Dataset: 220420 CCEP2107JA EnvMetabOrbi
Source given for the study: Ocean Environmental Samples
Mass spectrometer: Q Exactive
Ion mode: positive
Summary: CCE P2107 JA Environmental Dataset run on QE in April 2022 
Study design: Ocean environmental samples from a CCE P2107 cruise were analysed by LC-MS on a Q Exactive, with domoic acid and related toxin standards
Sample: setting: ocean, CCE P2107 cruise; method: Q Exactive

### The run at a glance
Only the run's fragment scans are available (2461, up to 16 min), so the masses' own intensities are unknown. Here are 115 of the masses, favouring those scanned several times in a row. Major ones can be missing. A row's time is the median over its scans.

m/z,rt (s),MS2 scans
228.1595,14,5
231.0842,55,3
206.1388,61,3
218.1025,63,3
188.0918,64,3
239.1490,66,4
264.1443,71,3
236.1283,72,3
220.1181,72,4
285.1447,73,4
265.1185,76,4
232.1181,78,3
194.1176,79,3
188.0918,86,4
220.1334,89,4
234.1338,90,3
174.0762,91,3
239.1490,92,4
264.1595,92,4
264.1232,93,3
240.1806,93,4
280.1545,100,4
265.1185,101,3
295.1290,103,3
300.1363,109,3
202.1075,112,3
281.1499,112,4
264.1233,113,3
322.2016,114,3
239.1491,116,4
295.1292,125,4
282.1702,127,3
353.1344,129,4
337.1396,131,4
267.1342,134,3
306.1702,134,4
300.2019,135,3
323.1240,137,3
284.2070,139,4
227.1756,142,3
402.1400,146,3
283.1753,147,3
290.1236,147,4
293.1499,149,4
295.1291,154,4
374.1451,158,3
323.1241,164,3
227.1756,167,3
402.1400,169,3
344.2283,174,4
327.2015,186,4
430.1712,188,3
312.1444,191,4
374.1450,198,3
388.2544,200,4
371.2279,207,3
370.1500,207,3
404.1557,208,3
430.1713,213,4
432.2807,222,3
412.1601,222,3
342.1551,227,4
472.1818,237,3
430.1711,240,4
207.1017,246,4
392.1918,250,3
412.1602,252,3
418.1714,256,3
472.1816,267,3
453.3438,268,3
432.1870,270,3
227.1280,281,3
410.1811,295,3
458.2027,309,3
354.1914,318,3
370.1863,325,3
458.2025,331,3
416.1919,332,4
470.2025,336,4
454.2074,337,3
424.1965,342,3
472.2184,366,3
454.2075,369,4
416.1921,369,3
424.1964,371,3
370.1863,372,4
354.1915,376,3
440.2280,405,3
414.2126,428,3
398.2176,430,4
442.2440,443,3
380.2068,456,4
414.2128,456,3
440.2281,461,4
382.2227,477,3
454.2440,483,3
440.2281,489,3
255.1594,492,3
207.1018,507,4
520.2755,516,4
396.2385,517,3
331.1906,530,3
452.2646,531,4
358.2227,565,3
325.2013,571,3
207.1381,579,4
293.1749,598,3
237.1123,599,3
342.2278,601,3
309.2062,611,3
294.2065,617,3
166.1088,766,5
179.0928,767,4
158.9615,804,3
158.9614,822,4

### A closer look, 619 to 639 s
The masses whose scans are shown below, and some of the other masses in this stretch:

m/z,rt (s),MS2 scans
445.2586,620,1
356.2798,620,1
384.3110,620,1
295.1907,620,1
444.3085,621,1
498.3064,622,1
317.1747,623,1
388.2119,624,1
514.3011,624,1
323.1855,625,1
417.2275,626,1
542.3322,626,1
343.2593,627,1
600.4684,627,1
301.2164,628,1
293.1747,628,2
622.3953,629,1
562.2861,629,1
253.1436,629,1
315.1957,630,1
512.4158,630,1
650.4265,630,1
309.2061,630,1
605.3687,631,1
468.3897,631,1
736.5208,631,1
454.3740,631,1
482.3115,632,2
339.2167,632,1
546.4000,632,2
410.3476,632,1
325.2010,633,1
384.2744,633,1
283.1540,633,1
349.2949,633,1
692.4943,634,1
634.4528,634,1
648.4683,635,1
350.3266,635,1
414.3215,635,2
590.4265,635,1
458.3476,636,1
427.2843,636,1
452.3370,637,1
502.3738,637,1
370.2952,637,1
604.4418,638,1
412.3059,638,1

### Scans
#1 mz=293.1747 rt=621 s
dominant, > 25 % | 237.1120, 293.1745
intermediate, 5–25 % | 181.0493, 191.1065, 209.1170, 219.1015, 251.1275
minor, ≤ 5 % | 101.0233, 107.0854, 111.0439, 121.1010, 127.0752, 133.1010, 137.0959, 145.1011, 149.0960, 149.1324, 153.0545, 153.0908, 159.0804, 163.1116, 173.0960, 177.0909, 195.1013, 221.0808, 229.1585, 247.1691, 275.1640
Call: Likely formula C17H24O4 ([M+H]+, ion C17H25O4+).
Peak assignments:
101.0233 C4H5O3+
107.0854 C8H11+
111.0439 C6H7O2+
127.0752 C7H11O2+
137.0959 C9H13O+
145.1011 C11H13+
149.0960 C10H13O+
149.1324 C11H17+
153.0545 C8H9O3+
153.0908 C9H13O2+
159.0804 C11H11O+
163.1116 C11H15O+
173.0960 C12H13O+
177.0909 C11H13O2+
181.0493 C9H9O4+
191.1065 C12H15O2+
195.1013 C11H15O3+
209.1170 C12H17O3+
219.1015 C13H15O3+
221.0808 C12H13O4+
237.1120 C13H17O4+
247.1691 C16H23O2+
251.1275 C14H19O4+
293.1745 C17H25O4+ (precursor)

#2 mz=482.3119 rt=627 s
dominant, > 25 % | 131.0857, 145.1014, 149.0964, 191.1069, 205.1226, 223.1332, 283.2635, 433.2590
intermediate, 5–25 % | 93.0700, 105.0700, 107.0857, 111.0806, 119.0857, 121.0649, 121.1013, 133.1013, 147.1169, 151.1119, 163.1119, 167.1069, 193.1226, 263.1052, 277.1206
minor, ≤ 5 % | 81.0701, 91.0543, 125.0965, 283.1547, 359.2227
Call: Likely formula C26H40O7 ([M+NH4]+, ion C26H44NO7+).
Peak assignments:
81.0701 C6H9+
91.0543 C7H7+
93.0700 C7H9+
105.0700 C8H9+
107.0857 C8H11+
111.0806 C7H11O+
119.0857 C9H11+
121.0649 C8H9O+
121.1013 C9H13+
125.0965 C8H13O+
131.0857 C10H11+
133.1013 C10H13+
145.1014 C11H13+
147.1169 C11H15+
149.0964 C10H13O+
151.1119 C10H15O+
163.1119 C11H15O+
167.1069 C10H15O2+
191.1069 C12H15O2+
193.1226 C12H17O2+
205.1226 C13H17O2+
223.1332 C13H19O3+
283.1547 C15H23O5+
283.2635 C18H35O2+
433.2590 C25H37O6+

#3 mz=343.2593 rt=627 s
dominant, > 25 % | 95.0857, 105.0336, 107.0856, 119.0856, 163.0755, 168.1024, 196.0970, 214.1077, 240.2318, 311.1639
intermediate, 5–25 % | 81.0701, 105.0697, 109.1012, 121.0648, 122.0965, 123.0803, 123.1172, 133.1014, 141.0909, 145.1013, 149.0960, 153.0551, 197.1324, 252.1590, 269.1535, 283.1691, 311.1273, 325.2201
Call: Tentative composition C18H35N2O4+.
Peak assignments:
81.0701 C6H9+
95.0857 C7H11+
105.0336 C7H5O+
105.0697 C8H9+
107.0856 C8H11+
109.1012 C8H13+
119.0856 C9H11+
121.0648 C8H9O+
122.0965 C8H12N+
123.0803 C8H11O+
123.1172 C9H15+
133.1014 C10H13+
141.0909 C8H13O2+
145.1013 C11H13+
149.0960 C10H13O+
153.0551 C8H9O3+
163.0755 C10H11O2+
168.1024 C9H14NO2+
197.1324 C15H17+
214.1077 C10H16NO4+
240.2318 C15H30NO+

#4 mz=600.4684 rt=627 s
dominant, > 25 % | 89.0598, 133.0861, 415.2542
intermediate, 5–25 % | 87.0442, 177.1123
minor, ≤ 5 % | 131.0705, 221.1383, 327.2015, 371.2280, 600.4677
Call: [M+NH4]+ of C30H62O10; probably Polidocanol, CCCCCCCCCCCCOCCOCCOCCOCCOCCOCCOCCOCCOCCO or a near isomer.
Peak assignments:
87.0442 C4H7O2+
89.0598 C4H9O2+
133.0861 C6H13O3+
177.1123 C8H17O4+
221.1383 C10H21O5+
415.2542 C18H39O10+
600.4677 C30H66NO10+ (precursor)

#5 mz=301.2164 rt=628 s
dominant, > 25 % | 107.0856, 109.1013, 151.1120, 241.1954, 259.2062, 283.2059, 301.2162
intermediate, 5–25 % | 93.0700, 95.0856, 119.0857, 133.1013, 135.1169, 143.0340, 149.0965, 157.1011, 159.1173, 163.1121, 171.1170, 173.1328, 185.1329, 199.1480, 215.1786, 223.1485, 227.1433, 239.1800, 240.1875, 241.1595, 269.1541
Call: Ion formula C20H29O2+; adduct and structure open.
Peak assignments:
93.0700 C7H9+
95.0856 C7H11+
107.0856 C8H11+
109.1013 C8H13+
119.0857 C9H11+
133.1013 C10H13+
135.1169 C10H15+
149.0965 C10H13O+
151.1120 C10H15O+
157.1011 C12H13+
159.1173 C12H15+
163.1121 C11H15O+
171.1170 C13H15+
173.1328 C13H17+
185.1329 C14H17+
199.1480 C15H19+
223.1485 C17H19+
227.1433 C16H19O+
239.1800 C18H23+
241.1595 C17H21O+
241.1954 C18H25+
259.2062 C18H27O+
283.2059 C20H27O+
301.2162 C20H29O2+ (precursor)

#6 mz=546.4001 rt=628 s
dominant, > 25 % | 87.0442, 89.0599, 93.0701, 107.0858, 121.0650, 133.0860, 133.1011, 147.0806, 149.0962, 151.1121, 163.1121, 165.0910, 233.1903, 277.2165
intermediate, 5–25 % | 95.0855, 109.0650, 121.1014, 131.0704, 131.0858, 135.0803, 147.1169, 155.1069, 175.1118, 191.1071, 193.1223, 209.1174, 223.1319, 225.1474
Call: Tentative composition C29H56NO8+.
Peak assignments:
87.0442 C4H7O2+
93.0701 C7H9+
95.0855 C7H11+
107.0858 C8H11+
109.0650 C7H9O+
121.0650 C8H9O+
121.1014 C9H13+
131.0704 C6H11O3+
131.0858 C10H11+
133.1011 C10H13+
135.0803 C9H11O+
147.0806 C10H11O+
147.1169 C11H15+
149.0962 C10H13O+
151.1121 C10H15O+
155.1069 C9H15O2+
163.1121 C11H15O+
165.0910 C10H13O2+
175.1118 C12H15O+
191.1071 C12H15O2+
193.1223 C12H17O2+
209.1174 C12H17O3+
233.1903 C16H25O+
277.2165 C18H29O2+

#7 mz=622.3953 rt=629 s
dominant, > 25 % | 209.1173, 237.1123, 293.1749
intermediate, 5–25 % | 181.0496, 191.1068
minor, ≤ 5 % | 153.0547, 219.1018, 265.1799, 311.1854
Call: Tentative composition C34H56NO9+.
Peak assignments:
181.0496 C9H9O4+
191.1068 C12H15O2+
209.1173 C12H17O3+
219.1018 C13H15O3+
237.1123 C13H17O4+
265.1799 C16H25O3+
293.1749 C17H25O4+
311.1854 C17H27O5+

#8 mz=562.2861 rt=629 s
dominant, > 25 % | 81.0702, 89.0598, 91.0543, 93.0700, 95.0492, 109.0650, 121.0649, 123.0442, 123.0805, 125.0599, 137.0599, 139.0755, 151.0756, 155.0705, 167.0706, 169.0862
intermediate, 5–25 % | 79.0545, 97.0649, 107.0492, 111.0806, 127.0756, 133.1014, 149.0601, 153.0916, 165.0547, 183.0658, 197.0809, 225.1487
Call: Ion formula C26H44NO12+; adduct and structure open.
Peak assignments:
79.0545 C6H7+
81.0702 C6H9+
89.0598 C4H9O2+
91.0543 C7H7+
93.0700 C7H9+
95.0492 C6H7O+
97.0649 C6H9O+
107.0492 C7H7O+
109.0650 C7H9O+
111.0806 C7H11O+
121.0649 C8H9O+
123.0442 C7H7O2+
123.0805 C8H11O+
125.0599 C7H9O2+
127.0756 C7H11O2+
133.1014 C10H13+
137.0599 C8H9O2+
139.0755 C8H11O2+
149.0601 C9H9O2+
151.0756 C9H11O2+
153.0916 C9H13O2+
155.0705 C8H11O3+
165.0547 C9H9O3+
167.0706 C9H11O3+
169.0862 C9H13O3+
183.0658 C9H11O4+
197.0809 C10H13O4+
225.1487 C13H21O3+

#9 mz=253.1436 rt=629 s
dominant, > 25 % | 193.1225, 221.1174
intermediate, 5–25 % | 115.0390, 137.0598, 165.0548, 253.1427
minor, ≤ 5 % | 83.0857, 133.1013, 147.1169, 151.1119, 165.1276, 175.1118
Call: Ion formula C14H21O4+; adduct and structure open.
Peak assignments:
83.0857 C6H11+
115.0390 C5H7O3+
137.0598 C8H9O2+
165.0548 C9H9O3+
193.1225 C12H17O2+
221.1174 C13H17O3+
253.1427 C14H21O4+ (precursor)

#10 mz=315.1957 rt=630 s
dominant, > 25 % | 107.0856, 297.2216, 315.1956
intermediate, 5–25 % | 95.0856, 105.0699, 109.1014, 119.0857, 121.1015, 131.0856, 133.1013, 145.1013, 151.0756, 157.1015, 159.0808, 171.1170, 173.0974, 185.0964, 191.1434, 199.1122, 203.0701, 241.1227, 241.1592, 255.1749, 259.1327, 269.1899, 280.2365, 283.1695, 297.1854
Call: Ion formula C20H27O3+; adduct and structure open.
Peak assignments:
95.0856 C7H11+
105.0699 C8H9+
107.0856 C8H11+
109.1014 C8H13+
119.0857 C9H11+
121.1015 C9H13+
131.0856 C10H11+
133.1013 C10H13+
145.1013 C11H13+
151.0756 C9H11O2+
157.1015 C12H13+
159.0808 C11H11O+
171.1170 C13H15+
185.0964 C13H13O+
191.1434 C13H19O+
199.1122 C14H15O+
203.0701 C12H11O3+
241.1227 C16H17O2+
241.1592 C17H21O+
255.1749 C18H23O+
259.1327 C16H19O3+
269.1899 C19H25O+
283.1695 C19H23O2+
297.1854 C20H25O2+
315.1956 C20H27O3+ (precursor)

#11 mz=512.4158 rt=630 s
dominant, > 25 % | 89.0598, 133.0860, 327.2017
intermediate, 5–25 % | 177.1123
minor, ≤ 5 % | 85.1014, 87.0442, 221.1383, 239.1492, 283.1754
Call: Likely formula C26H54O8 ([M+NH4]+, ion C26H58NO8+).
Peak assignments:
89.0598 C4H9O2+
133.0860 C6H13O3+
177.1123 C8H17O4+
283.1754 C12H27O7+
327.2017 C14H31O8+

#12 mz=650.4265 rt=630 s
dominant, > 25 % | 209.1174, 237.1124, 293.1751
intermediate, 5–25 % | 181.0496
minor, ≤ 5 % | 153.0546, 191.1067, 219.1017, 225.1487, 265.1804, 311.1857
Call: Candidate ion formulas, none certain: C36H60NO9+ 0.81. If right, neutral C36H56O9, [M+NH4]+. Assuming C36H60NO9+: fragment formulas: 293.1751 C17H25O4+, 237.1124 C13H17O4+, 209.1174 C12H17O3+, 191.1067 C12H15O2+, 181.0496 C9H9O4+.

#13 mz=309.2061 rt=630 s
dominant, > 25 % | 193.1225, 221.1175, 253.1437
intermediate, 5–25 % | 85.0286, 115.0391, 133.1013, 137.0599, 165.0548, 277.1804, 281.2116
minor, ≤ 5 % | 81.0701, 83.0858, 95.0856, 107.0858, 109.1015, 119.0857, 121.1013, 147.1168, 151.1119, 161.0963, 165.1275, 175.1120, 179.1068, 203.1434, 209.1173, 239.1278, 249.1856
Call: Likely formula C18H28O4 ([M+H]+, ion C18H29O4+).
Peak assignments:
83.0858 C6H11+
85.0286 C4H5O2+
115.0391 C5H7O3+
133.1013 C10H13+
137.0599 C8H9O2+
165.0548 C9H9O3+
175.1120 C12H15O+
179.1068 C11H15O2+
193.1225 C12H17O2+
221.1175 C13H17O3+
253.1437 C14H21O4+
277.1804 C17H25O3+
281.2116 C17H29O3+

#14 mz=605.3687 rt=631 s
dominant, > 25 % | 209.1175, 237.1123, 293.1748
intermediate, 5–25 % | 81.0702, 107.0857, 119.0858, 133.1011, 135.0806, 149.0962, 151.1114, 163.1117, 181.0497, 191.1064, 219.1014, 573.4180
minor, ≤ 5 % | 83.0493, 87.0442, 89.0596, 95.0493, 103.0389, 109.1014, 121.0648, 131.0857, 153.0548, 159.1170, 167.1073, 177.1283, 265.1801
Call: Candidate ion formulas, none certain: C34H53O9+ 0.84. If right, neutral C34H52O9, [M+H]+. Assuming C34H53O9+: fragments: 293.1748 C17H25O4+, 265.1801 C16H25O3+, 237.1123 C13H17O4+, 219.1014 C13H15O3+, 209.1175 C12H17O3+, 191.1064 C12H15O2+, 181.0497 C9H9O4+, 177.1283 C12H17O+, 163.1117 C11H15O+, 151.1114 C10H15O+, 149.0962 C10H13O+, 135.0806 C9H11O+, 133.1011 C10H13+, 121.0648 C8H9O+, 119.0858 C9H11+, 109.1014 C8H13+, 107.0857 C8H11+, 95.0493 C6H7O+, 81.0702 C6H9+.

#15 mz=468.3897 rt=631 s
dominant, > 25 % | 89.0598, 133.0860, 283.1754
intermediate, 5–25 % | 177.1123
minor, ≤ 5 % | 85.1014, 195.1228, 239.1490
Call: Likely formula C24H50O7 ([M+NH4]+, ion C24H54NO7+).
Ranked candidates for C24H50O7 [M+NH4]+:
Hexaethylene glycol monododecyl ether, CCCCCCCCCCCCOCCOCCOCCOCCOCCOCCO 0.35
CCCCCCCCCCC(C)OCCOCCOCCOCCOCCOCCO (in silico) 0.05
something else 0.60
Peak assignments:
195.1228 C8H19O5+
239.1490 C10H23O6+
283.1754 C12H27O7+

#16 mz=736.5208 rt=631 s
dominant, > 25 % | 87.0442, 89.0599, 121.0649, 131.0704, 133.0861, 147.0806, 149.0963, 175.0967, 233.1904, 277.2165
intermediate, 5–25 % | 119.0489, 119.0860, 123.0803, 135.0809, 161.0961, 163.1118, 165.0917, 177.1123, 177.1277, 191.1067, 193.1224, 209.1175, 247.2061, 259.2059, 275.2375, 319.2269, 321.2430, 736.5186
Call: Likely formula C38H70O12 ([M+NH4]+, ion C38H74NO12+).
Ranked candidates for C38H70O12 [M+NH4]+:
CCCCCCCCCc1ccc(OCCOCCOCCOCCOCCOCCOCCOCCOCCOCCOCCOC)cc1 0.18
something else 0.82
Peak assignments:
87.0442 C4H7O2+
89.0599 C4H9O2+
119.0489 C8H7O+
119.0860 C9H11+
121.0649 C8H9O+
123.0803 C8H11O+
131.0704 C6H11O3+
133.0861 C6H13O3+
135.0809 C9H11O+
147.0806 C10H11O+
149.0963 C10H13O+
161.0961 C11H13O+
163.1118 C11H15O+
165.0917 C10H13O2+
175.0967 C8H15O4+
177.1123 C8H17O4+
177.1277 C12H17O+
191.1067 C12H15O2+
193.1224 C12H17O2+
209.1175 C12H17O3+
233.1904 C16H25O+
247.2061 C17H27O+
259.2059 C18H27O+
275.2375 C19H31O+
277.2165 C18H29O2+
319.2269 C20H31O3+
321.2430 C20H33O3+
736.5186 C38H74NO12+ (precursor)

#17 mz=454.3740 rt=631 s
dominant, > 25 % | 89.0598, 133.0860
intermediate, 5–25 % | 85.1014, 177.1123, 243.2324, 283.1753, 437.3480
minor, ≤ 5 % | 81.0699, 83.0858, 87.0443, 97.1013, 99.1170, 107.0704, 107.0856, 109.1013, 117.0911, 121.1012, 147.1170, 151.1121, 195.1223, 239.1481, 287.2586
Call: Tentatively CCCCCCCCCCCOCCOCCOCCOCCOCCOCCO or a related isomer (C23H48O7, [M+NH4]+).
Peak assignments:
85.1014 C6H13+
89.0598 C4H9O2+
133.0860 C6H13O3+
151.1121 C10H15O+
177.1123 C8H17O4+
243.2324 C15H31O2+
283.1753 C12H27O7+
437.3480 C23H49O7+

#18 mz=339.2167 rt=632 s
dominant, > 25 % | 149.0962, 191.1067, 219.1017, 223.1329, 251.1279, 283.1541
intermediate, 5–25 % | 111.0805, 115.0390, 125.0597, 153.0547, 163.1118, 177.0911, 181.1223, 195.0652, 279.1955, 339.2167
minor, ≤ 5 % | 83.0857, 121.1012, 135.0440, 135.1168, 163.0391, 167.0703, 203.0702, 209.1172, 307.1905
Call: Likely formula C19H30O5 ([M+H]+, ion C19H31O5+).
Peak assignments:
111.0805 C7H11O+
115.0390 C5H7O3+
125.0597 C7H9O2+
135.0440 C8H7O2+
149.0962 C10H13O+
153.0547 C8H9O3+
163.1118 C11H15O+
177.0911 C11H13O2+
181.1223 C11H17O2+
191.1067 C12H15O2+
195.0652 C10H11O4+
209.1172 C12H17O3+
223.1329 C13H19O3+
251.1279 C14H19O4+
279.1955 C17H27O3+
283.1541 C15H23O5+
339.2167 C19H31O5+ (precursor)

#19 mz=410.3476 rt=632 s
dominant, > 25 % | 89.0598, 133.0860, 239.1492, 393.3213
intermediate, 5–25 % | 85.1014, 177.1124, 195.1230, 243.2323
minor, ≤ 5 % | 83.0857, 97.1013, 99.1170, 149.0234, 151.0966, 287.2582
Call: Tentatively 2-[2-[2-[2-(2-undecoxyethoxy)ethoxy]ethoxy]ethoxy]ethanol, CCCCCCCCCCCOCCOCCOCCOCCOCCO or a related isomer (C21H44O6, [M+NH4]+).
Peak assignments:
85.1014 C6H13+
151.0966 C6H15O4+
195.1230 C8H19O5+
239.1492 C10H23O6+
393.3213 C21H45O6+

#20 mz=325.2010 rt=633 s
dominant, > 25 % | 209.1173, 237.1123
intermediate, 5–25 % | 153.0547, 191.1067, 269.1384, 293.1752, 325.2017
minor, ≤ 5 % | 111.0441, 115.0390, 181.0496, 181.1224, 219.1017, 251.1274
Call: Likely formula C18H28O5 ([M+H]+, ion C18H29O5+).
Peak assignments:
111.0441 C6H7O2+
153.0547 C8H9O3+
181.0496 C9H9O4+
191.1067 C12H15O2+
209.1173 C12H17O3+
237.1123 C13H17O4+
269.1384 C14H21O5+
293.1752 C17H25O4+
325.2017 C18H29O5+ (precursor)

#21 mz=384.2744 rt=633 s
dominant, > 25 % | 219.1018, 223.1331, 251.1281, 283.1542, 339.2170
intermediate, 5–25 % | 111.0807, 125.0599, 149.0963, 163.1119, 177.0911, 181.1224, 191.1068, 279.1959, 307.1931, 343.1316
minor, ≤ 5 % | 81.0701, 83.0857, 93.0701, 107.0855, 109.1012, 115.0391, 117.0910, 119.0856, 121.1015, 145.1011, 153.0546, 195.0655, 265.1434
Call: Likely formula C21H34O5 ([M+NH4]+, ion C21H38NO5+). A better scan would help confirm this.
Peak assignments:
111.0807 C7H11O+
121.1015 C9H13+
125.0599 C7H9O2+
149.0963 C10H13O+
163.1119 C11H15O+
177.0911 C11H13O2+
181.1224 C11H17O2+
191.1068 C12H15O2+
195.0655 C10H11O4+
223.1331 C13H19O3+
279.1959 C17H27O3+
283.1542 C15H23O5+
339.2170 C19H31O5+

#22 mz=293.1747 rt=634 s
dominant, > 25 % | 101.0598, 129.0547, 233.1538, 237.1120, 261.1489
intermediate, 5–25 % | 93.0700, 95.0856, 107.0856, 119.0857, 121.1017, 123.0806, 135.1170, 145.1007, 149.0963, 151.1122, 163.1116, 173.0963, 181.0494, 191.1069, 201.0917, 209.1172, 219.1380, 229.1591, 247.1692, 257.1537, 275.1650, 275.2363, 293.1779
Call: Ion formula C17H25O4+; adduct and structure open.
Peak assignments:
93.0700 C7H9+
95.0856 C7H11+
101.0598 C5H9O2+
107.0856 C8H11+
119.0857 C9H11+
121.1017 C9H13+
123.0806 C8H11O+
129.0547 C6H9O3+
135.1170 C10H15+
145.1007 C11H13+
149.0963 C10H13O+
151.1122 C10H15O+
163.1116 C11H15O+
173.0963 C12H13O+
181.0494 C9H9O4+
191.1069 C12H15O2+
209.1172 C12H17O3+
219.1380 C14H19O2+
229.1591 C16H21O+
233.1538 C15H21O2+
237.1120 C13H17O4+
247.1692 C16H23O2+
257.1537 C17H21O2+
261.1489 C16H21O3+
275.1650 C17H23O3+
293.1779 C17H25O4+ (precursor)

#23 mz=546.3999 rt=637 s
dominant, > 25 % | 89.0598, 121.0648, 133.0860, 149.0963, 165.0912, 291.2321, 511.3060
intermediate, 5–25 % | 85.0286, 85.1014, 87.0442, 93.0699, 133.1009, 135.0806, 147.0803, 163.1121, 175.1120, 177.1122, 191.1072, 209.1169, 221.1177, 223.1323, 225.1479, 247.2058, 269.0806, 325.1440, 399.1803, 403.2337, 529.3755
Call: Tentatively CCCCCCCCCc1ccc(OCCOCCOCCOCCOCCOCCOCCO)cc1 or a related isomer (C29H52O8, [M+NH4]+).
Ranked candidates for C29H52O8 [M+NH4]+:
CCCCCCCCCc1ccc(OCCOCCOCCOCCOCCOCCOCCO)cc1 0.23
CCCCCCC(C)(C)c1ccc(OCCOCCOCCOCCOCCOCCOCCO)cc1 0.11
CCCCCCCCCc1ccccc1OCCOCCOCCOCCOCCOCCOCCO 0.05
CCC(C)CCC(CC)c1ccc(OCCOCCOCCOCCOCCOCCOCCO)cc1 0.04
something else 0.57
Peak assignments:
85.0286 C4H5O2+
85.1014 C6H13+
87.0442 C4H7O2+
93.0699 C7H9+
121.0648 C8H9O+
133.1009 C10H13+
135.0806 C9H11O+
147.0803 C10H11O+
149.0963 C10H13O+
163.1121 C11H15O+
165.0912 C10H13O2+
175.1120 C12H15O+
191.1072 C12H15O2+
209.1169 C12H17O3+
221.1177 C13H17O3+
223.1323 C13H19O3+
225.1479 C13H21O3+
247.2058 C17H27O+
291.2321 C19H31O2+
403.2337 C20H35O8+
529.3755 C29H53O8+

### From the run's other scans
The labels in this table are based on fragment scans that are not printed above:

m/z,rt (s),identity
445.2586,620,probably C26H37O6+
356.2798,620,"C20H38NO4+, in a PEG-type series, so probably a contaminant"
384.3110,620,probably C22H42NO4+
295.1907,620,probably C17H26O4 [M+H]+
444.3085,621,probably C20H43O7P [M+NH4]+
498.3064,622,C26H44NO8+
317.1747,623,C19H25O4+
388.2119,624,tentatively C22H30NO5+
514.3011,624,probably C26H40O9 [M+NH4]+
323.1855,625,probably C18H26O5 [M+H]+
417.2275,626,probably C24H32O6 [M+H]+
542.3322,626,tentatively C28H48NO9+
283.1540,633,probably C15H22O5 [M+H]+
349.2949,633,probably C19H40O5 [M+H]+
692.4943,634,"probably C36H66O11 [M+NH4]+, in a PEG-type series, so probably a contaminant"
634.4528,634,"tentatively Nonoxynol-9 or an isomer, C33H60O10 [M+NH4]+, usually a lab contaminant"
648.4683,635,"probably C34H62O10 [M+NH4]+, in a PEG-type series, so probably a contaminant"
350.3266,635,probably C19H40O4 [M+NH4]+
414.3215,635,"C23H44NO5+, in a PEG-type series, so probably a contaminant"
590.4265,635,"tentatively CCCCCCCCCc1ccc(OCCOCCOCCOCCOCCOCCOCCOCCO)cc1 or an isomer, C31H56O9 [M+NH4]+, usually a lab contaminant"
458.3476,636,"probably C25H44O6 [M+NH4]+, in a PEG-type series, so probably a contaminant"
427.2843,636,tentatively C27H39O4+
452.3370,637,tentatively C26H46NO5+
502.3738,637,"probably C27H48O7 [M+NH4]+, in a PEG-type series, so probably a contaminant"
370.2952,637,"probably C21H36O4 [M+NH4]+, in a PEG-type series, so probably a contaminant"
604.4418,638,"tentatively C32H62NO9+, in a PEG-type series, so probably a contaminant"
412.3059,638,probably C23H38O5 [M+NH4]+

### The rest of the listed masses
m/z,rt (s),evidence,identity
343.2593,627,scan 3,tentatively C18H35N2O4+
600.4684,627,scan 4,"likely Polidocanol or an isomer, C30H62O10 [M+NH4]+, usually a lab contaminant"
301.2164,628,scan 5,C20H29O2+
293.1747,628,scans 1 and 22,probably C17H24O4 [M+H]+
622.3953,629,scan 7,tentatively C34H56NO9+
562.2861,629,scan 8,C26H44NO12+
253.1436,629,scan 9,C14H21O4+
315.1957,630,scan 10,C20H27O3+
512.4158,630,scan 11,probably C26H54O8 [M+NH4]+
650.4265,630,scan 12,not assigned
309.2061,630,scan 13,probably C18H28O4 [M+H]+
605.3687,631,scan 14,not assigned
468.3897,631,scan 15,probably C24H50O7 [M+NH4]+
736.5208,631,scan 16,"probably C38H70O12 [M+NH4]+, in a PEG-type series, so probably a contaminant"
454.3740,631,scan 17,"tentatively CCCCCCCCCCCOCCOCCOCCOCCOCCOCCO or an isomer, C23H48O7 [M+NH4]+, usually a lab contaminant"
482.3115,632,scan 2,probably C26H40O7 [M+NH4]+
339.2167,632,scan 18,probably C19H30O5 [M+H]+
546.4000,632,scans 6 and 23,"tentatively CCCCCCCCCc1ccc(OCCOCCOCCOCCOCCOCCOCCO)cc1 or an isomer, C29H52O8 [M+NH4]+, usually a lab contaminant"
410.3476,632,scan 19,"tentatively 2-[2-[2-[2-(2-undecoxyethoxy)ethoxy]ethoxy]ethoxy]ethanol or an isomer, C21H44O6 [M+NH4]+, usually a lab contaminant"
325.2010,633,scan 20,probably C18H28O5 [M+H]+
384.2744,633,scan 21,probably C21H34O5 [M+NH4]+